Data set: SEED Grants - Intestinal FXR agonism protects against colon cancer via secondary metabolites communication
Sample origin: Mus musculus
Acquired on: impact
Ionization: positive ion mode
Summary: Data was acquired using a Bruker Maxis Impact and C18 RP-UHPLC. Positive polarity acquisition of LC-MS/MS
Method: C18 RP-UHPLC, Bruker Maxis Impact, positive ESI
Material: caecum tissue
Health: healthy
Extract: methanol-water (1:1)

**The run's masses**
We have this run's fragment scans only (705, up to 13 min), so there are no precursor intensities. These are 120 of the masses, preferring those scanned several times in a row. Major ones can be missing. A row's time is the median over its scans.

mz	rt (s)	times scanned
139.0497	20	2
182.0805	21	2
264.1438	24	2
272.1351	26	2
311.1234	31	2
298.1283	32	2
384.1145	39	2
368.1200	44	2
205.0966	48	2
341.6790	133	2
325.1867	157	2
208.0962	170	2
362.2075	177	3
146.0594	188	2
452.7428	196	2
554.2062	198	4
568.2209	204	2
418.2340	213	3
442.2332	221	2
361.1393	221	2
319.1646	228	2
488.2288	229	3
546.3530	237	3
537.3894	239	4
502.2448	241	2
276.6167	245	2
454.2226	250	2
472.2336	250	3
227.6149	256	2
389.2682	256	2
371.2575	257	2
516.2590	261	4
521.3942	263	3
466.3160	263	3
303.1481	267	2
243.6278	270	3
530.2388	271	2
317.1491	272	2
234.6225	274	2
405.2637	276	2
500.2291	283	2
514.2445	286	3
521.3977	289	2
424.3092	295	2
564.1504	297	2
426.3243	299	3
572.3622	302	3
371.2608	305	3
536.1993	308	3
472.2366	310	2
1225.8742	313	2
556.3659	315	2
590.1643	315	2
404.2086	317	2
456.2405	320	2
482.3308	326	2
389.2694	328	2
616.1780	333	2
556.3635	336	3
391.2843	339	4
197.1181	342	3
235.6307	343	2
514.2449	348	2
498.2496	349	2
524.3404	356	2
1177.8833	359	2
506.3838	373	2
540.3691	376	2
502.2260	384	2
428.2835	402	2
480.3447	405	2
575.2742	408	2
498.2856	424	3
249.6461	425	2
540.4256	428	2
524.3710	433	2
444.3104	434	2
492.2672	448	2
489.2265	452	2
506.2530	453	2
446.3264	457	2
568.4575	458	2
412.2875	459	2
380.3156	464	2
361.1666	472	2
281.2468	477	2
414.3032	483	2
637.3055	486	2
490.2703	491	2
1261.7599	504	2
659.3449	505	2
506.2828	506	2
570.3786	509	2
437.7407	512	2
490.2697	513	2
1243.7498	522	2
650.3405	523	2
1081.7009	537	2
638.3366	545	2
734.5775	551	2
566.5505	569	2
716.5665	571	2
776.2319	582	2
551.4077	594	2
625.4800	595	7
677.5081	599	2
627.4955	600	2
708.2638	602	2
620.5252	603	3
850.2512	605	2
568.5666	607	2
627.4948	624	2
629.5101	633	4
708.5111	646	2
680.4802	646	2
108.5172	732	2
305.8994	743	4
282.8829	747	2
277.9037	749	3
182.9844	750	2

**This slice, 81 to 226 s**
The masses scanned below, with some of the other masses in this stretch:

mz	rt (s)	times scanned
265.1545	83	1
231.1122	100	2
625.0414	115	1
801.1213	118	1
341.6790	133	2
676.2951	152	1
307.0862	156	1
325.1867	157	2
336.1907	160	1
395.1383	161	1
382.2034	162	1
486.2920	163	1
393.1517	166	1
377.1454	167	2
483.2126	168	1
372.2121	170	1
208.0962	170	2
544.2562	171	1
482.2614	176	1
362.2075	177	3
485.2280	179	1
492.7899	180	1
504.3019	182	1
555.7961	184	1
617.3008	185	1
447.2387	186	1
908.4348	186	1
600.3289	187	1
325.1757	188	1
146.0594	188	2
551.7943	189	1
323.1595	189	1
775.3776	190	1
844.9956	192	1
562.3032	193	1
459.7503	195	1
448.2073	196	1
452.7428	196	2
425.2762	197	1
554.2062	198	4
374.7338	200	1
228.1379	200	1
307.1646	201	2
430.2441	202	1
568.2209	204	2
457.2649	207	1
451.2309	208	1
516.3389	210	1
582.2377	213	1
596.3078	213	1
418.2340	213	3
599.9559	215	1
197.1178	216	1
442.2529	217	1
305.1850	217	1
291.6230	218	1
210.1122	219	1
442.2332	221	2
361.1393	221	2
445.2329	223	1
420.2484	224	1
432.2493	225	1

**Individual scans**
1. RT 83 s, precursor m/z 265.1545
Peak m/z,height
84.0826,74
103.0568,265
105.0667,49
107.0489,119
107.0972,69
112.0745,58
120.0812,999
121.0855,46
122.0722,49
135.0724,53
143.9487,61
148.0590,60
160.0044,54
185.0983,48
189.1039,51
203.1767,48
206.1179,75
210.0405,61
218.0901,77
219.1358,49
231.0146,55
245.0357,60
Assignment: C14H21N2O3+; most likely C14H20N2O3 as [M+H]+. No structure assigned. (p = 0.99).
Assigned peaks: 107.0489 C7H7O+ | 112.0745 C6H10NO+ | 120.0812 C8H10N+ | 206.1179 C12H16NO2+ (loss of C2H5NO)

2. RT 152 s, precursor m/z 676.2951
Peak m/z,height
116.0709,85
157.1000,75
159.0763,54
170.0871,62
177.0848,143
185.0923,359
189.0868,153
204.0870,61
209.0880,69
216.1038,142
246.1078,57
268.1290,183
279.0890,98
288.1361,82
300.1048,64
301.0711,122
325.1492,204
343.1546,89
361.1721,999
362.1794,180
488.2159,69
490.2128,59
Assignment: Small ions: 157.1000 C12H13+, 116.0709 C5H10NO2+. No confident formula. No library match.

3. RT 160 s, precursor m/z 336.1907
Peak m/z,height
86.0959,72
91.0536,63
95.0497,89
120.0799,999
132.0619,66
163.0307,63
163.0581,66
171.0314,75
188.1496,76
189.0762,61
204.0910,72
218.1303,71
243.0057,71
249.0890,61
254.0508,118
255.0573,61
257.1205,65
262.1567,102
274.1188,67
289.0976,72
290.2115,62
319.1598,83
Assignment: Best ion formula, uncertain: C17H26N3O4+. (p = 0.56).
Candidates for C17H25N3O4 [M+H]+, with the chance of each: 7% Phe-Gly-Leu, CC(C)CC(NC(=O)CNC(=O)C(N)Cc1ccccc1)C(=O)O | 5% Leu-Phe-Gly, CC(C)CC(N)C(=O)NC(Cc1ccccc1)C(=O)NCC(=O)O | 88% other
Assigned peaks: 86.0959 C5H12N+ | 91.0536 C7H7+ | 95.0497 C6H7O+ | 120.0799 C8H10N+ | 262.1567 C16H22O3+• | 274.1188 C14H16N3O3+

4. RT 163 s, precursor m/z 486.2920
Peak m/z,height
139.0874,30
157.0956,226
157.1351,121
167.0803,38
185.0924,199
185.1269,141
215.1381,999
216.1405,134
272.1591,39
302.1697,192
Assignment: C22H40N5O7+; most likely C22H39N5O7 as [M+H]+. No structure assigned. (p = 0.98). Class: Polypeptides.
Candidates for C22H39N5O7 [M+H]+, with the chance of each: 9% CC(C)CC(N)C(=O)NC(C)C(=O)NC(CO)C(=O)N1CCCC1C(=O)NC(C(=O)O)C(C)C (in silico) | 3% CC(C)CC(NC(=O)C(C)N)C(=O)NC(CO)C(=O)N1CCCC1C(=O)NC(C(=O)O)C(C)C (in silico) | 88% other
Assigned peaks: 185.0924 C8H13N2O3+ | 185.1269 C9H17N2O2+ | 215.1381 C10H19N2O3+ | 302.1697 C13H24N3O5+

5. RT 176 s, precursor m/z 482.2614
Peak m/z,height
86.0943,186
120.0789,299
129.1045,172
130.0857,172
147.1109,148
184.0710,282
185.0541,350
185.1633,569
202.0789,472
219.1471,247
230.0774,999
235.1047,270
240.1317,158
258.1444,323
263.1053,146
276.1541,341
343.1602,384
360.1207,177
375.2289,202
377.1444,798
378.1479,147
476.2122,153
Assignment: No confident formula. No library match.

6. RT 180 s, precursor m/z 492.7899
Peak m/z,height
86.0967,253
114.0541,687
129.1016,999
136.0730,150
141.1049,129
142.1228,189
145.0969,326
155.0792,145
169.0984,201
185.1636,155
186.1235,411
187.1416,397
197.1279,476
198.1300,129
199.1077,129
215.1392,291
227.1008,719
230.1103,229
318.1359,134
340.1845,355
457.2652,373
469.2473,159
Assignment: Small ions: 142.1228 C8H16NO+, 114.0541 C5H8NO2+, 86.0967 C5H12N+. Possible markers: 86.0967 (leucine or isoleucine immonium). No confident formula. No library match.

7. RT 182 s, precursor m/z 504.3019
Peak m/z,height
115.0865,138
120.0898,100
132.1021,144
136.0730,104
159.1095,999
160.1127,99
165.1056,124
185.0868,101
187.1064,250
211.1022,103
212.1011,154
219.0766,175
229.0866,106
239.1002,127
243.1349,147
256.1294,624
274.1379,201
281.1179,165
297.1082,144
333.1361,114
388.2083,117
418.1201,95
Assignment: Small ions: 132.1021 C6H14NO2+, 115.0865 C5H11N2O+. No confident formula. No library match.

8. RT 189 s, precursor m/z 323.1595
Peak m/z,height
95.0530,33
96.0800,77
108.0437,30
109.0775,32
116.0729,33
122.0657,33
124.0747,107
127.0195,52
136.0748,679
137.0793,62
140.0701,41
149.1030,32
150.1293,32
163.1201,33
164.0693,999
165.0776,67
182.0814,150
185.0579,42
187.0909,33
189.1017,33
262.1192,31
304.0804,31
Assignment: Composition C16H23N2O5+; not identified further. (p = 0.98).
Assigned peaks: 96.0800 C6H10N+ | 124.0747 C7H10NO+ | 136.0748 C8H10NO+ | 140.0701 C7H10NO2+ | 164.0693 C9H10NO2+ | 182.0814 C9H12NO3+

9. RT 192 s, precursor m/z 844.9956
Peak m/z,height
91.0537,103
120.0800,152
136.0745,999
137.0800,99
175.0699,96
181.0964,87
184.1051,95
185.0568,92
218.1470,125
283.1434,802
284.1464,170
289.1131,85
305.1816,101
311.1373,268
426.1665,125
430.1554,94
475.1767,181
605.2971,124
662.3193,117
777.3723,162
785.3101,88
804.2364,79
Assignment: Small ions: 120.0800 C8H10N+, 91.0537 C7H7+. Possible markers: 120.0800 (phenylalanine immonium). No confident formula. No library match.

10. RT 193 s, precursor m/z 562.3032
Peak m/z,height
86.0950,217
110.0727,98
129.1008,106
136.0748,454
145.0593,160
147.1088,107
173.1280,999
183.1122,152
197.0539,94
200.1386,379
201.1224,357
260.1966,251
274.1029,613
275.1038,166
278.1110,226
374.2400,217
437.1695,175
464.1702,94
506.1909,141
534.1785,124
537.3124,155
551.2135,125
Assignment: Small ions: 145.0593 C5H9N2O3+. No confident formula. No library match.

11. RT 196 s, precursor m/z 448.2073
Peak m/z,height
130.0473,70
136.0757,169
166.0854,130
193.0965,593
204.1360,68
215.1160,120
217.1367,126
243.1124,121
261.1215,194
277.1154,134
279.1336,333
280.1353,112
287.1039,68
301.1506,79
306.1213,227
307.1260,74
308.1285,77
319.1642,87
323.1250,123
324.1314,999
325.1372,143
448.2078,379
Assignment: Small ions: 136.0757 C8H10NO+. Possible markers: 136.0757 (tyrosine immonium). No confident formula. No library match.

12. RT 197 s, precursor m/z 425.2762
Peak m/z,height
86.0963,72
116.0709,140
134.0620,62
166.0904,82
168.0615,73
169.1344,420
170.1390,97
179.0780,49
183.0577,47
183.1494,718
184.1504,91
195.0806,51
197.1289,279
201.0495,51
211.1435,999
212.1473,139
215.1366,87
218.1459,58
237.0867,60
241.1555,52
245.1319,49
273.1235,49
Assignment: C21H37N4O5+; most likely C21H36N4O5 as [M+H]+. No structure assigned. (p = 0.95).
Candidates for C21H36N4O5 [M+H]+, with the chance of each: 14% CC(C)CC(N)C(=O)N1CCCC1C(=O)NC(C(=O)N1CCCC1C(=O)O)C(C)C (in silico) | 4% CCC(C)C(N)C(=O)N1CCCC1C(=O)NC(C(=O)N1CCCC1C(=O)O)C(C)C (in silico) | 82% other
Assigned peaks: 86.0963 C5H12N+ | 116.0709 C5H10NO2+ | 168.0615 C3H10N3O5+ | 183.1494 C10H19N2O+ | 195.0806 C14H11O+ | 197.1289 C10H17N2O2+ | 201.0495 C7H9N2O5+ | 211.1435 C11H19N2O2+ | 237.0867 C11H13N2O4+

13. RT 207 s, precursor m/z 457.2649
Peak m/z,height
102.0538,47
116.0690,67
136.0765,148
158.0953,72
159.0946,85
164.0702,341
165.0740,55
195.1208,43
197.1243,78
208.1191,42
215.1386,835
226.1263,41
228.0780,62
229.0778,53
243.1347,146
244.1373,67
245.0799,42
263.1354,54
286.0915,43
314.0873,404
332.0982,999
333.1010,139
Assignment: Best ion formula, uncertain: C21H37N4O7+. This scan alone may not settle the call.

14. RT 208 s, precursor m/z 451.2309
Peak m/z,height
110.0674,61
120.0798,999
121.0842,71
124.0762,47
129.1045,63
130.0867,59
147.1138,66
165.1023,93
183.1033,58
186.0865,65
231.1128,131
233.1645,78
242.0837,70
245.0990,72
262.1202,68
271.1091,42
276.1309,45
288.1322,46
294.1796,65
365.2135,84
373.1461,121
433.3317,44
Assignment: Small ions: 130.0867 C6H12NO2+, 120.0798 C8H10N+. Possible markers: 120.0798 (phenylalanine immonium). No confident formula. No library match.

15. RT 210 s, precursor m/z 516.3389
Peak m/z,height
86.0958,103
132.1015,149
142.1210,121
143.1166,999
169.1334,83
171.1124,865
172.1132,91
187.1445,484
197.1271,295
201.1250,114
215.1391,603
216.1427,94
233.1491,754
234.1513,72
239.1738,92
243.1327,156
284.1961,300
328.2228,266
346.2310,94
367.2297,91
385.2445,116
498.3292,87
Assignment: C24H46N5O7+; most likely C24H45N5O7 as [M+H]+. No structure assigned. (p = 0.92). Class: Carboxylic acids and derivatives.
Assigned peaks: 86.0958 C5H12N+ | 132.1015 C6H14NO2+ | 143.1166 C7H15N2O+ | 169.1334 C9H17N2O+ | 171.1124 C8H15N2O2+ | 187.1445 C9H19N2O2+ | 197.1271 C10H17N2O2+ | 201.1250 C12H15N3+• | 215.1391 C10H19N2O3+ | 233.1491 C10H21N2O4+ | 239.1738 C13H23N2O2+ | 243.1327 C11H19N2O4+ | 284.1961 C14H26N3O3+ | 328.2228 C16H30N3O4+ | 346.2310 C16H32N3O5+ | 385.2445 C18H33N4O5+ | 498.3292 C24H44N5O6+ (loss of H2O)

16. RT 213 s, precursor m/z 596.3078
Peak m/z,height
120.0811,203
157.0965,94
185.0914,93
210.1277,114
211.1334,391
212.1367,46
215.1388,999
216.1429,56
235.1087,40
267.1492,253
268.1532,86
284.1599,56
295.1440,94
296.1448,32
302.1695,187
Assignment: Composition C31H42N5O7+; not identified further. (p = 1.00). Class: Polypeptides.
Assigned peaks: 120.0811 C8H10N+ | 157.0965 C7H13N2O2+ | 185.0914 C8H13N2O3+ | 210.1277 C15H16N+ | 211.1334 C12H19O3+ | 215.1388 C10H19N2O3+ | 267.1492 C17H19N2O+ | 284.1599 C13H22N3O4+ | 295.1440 C18H19N2O2+ | 302.1695 C13H24N3O5+

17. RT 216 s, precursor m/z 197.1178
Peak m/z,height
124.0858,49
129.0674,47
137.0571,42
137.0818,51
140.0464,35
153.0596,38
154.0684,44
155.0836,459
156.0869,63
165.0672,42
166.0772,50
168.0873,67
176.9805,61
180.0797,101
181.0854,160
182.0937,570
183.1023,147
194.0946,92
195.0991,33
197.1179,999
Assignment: Best ion formula, uncertain: C11H17O3+. May be an in-source fragment.

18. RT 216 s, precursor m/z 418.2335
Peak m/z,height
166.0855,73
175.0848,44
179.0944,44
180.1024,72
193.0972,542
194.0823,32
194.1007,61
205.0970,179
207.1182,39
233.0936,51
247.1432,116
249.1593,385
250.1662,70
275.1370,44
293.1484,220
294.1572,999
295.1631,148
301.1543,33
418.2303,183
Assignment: Formula candidates: C22H32N3O5+ 0.19. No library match.

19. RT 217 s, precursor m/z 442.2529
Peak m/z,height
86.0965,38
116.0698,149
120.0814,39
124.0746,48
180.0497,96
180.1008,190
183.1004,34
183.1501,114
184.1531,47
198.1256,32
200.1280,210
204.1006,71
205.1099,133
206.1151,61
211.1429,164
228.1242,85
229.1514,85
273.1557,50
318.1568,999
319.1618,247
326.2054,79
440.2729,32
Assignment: Best ion formula, uncertain: C21H36N3O7+. This scan alone may not settle the call.

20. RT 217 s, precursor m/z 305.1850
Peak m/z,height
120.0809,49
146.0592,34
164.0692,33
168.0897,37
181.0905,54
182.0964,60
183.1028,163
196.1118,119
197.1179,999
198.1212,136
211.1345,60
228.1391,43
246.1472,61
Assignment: Best ion formula, uncertain: C17H25N2O3+. This scan alone may not settle the call.

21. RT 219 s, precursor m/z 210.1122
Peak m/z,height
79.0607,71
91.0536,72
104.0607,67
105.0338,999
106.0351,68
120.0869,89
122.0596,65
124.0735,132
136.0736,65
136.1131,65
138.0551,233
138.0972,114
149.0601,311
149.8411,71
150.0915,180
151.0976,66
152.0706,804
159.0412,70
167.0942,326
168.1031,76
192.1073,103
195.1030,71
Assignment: Composition C11H16NO3+; not identified further. (p = 0.99).
Candidates for C11H12O3 [M+NH4]+, with the chance of each: 11% Ethyl benzoylacetate, CCOC(=O)CC(=O)c1ccccc1 | 89% other
Assigned peaks: 91.0536 C7H7+ | 105.0338 C7H5O+ | 122.0596 C7H8NO+ (loss of C4H8O2) | 138.0551 C7H8NO2+ (loss of C4H8O) | 149.0601 C9H9O2+ (loss of C2H7NO) | 150.0915 C9H12NO+ (loss of C2H4O2) | 152.0706 C8H10NO2+ (loss of C3H6O) | 167.0942 C9H13NO2+•

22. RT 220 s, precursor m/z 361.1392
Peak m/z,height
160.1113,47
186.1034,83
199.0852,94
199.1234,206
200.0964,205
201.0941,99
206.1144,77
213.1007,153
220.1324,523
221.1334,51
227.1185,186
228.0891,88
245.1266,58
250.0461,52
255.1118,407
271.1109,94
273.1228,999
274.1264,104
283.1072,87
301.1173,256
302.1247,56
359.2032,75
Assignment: C18H21N2O6+; most likely C18H20N2O6 as [M+H]+. No structure assigned. (p = 0.81).
Assigned peaks: 160.1113 C11H14N+ | 199.0852 C12H11N2O+ | 199.1234 C13H15N2+ | 213.1007 C13H13N2O+ | 220.1324 C13H18NO2+ | 227.1185 C14H15N2O+ | 245.1266 C14H17N2O2+ | 255.1118 C15H15N2O2+ | 273.1228 C15H17N2O3+ (loss of C3H4O3) | 283.1072 C16H15N2O3+ (loss of C2H6O3) | 301.1173 C16H17N2O4+ (loss of C2H4O2)

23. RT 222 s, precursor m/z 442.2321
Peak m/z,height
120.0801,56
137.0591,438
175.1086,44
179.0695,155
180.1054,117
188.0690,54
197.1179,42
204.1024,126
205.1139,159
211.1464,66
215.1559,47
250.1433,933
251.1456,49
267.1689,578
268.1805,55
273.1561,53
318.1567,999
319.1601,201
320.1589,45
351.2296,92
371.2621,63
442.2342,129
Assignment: Best ion formula, uncertain: C24H32N3O5+. This scan alone may not settle the call. (p = 0.78).
Assigned peaks: 120.0801 C8H10N+ | 137.0591 C8H9O2+ | 179.0695 C10H11O3+ | 188.0690 C11H10NO2+ | 204.1024 C12H14NO2+ | 211.1464 C16H19+ | 250.1433 C14H20NO3+ | 267.1689 C14H23N2O3+ | 268.1805 C17H22N3+ | 318.1567 C17H22N2O4+• | 442.2342 precursor

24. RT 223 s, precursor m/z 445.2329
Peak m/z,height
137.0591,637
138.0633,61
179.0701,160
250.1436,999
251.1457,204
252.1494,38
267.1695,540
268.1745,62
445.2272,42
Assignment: Tentatively JBIR-94, COc1cc(CCC(=O)NCCCCNC(=O)CCc2ccc(O)c(OC)c2)ccc1O (C24H32N2O6, [M+H]+). (p = 0.67). Class: Phenols.
Candidates for C24H32N2O6 [M+H]+, with the chance of each: 67% JBIR-94, COc1cc(CCC(=O)NCCCCNC(=O)CCc2ccc(O)c(OC)c2)ccc1O | 33% other
Assigned peaks: 137.0591 C8H9O2+ | 179.0701 C10H11O3+ | 250.1436 C14H20NO3+ | 267.1695 C14H23N2O3+ | 445.2272 precursor

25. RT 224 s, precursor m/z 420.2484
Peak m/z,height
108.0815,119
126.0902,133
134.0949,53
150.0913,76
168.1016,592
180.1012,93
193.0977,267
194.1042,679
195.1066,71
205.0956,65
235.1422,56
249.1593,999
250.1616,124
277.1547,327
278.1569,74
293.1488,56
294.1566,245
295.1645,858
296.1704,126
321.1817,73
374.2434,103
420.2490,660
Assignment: Best ion formula, uncertain: C22H34N3O5+. (p = 0.75).
Assigned peaks: 126.0902 C7H12NO+ | 150.0913 C9H12NO+ | 168.1016 C9H14NO2+ | 180.1012 C10H14NO2+ | 193.0977 C10H13N2O2+ | 194.1042 C10H14N2O2+• | 205.0956 C11H13N2O2+ | 235.1422 C13H19N2O2+ | 249.1593 C14H21N2O2+ | 277.1547 C15H21N2O3+ | 293.1488 C15H21N2O4+ | 294.1566 C15H22N2O4+• | 295.1645 C15H23N2O4+ | 321.1817 C17H25N2O4+ (loss of C5H9NO) | 374.2434 C21H32N3O3+ (loss of CH2O2) | 420.2490 precursor

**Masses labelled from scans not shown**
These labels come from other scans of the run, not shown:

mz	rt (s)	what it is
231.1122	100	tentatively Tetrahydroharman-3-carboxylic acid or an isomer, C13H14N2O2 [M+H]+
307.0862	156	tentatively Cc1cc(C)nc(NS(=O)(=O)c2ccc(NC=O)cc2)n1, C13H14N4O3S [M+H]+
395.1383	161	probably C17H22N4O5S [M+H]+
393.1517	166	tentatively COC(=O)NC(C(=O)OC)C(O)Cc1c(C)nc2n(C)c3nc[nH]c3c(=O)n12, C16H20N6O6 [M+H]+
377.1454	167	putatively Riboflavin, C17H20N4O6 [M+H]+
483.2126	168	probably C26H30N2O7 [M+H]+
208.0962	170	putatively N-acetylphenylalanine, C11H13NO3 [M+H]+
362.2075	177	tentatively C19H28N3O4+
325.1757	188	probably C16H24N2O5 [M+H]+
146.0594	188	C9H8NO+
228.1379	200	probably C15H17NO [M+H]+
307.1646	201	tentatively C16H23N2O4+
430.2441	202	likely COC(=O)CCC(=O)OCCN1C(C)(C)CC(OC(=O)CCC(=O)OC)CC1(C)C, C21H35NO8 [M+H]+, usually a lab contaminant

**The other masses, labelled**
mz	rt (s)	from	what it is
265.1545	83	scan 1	probably C14H20N2O3 [M+H]+
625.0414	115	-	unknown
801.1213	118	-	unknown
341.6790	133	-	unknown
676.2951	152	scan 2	unknown
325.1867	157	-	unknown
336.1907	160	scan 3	tentatively C17H26N3O4+
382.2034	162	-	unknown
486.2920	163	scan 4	probably C22H39N5O7 [M+H]+
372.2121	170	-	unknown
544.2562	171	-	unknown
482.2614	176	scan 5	unknown
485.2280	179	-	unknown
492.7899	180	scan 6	unknown
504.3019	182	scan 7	unknown
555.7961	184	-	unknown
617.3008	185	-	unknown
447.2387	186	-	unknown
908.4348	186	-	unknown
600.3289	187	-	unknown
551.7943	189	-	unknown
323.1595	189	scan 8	C16H23N2O5+
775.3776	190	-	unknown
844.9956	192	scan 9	unknown
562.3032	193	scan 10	unknown
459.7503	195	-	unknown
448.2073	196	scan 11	unknown
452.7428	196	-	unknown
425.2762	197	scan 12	probably C21H36N4O5 [M+H]+
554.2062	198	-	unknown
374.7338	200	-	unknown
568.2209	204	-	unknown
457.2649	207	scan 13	tentatively C21H37N4O7+
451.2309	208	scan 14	unknown
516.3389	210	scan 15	probably C24H45N5O7 [M+H]+
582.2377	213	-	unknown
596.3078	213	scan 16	C31H42N5O7+
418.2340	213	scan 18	unknown
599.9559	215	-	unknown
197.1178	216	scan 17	tentatively C11H17O3+
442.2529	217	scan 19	tentatively C21H36N3O7+
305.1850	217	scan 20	tentatively C17H25N2O3+
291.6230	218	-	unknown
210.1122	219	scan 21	C11H16NO3+
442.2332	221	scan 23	tentatively C24H32N3O5+
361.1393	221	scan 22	probably C18H20N2O6 [M+H]+
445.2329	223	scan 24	tentatively JBIR-94, C24H32N2O6 [M+H]+
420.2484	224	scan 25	tentatively C22H34N3O5+
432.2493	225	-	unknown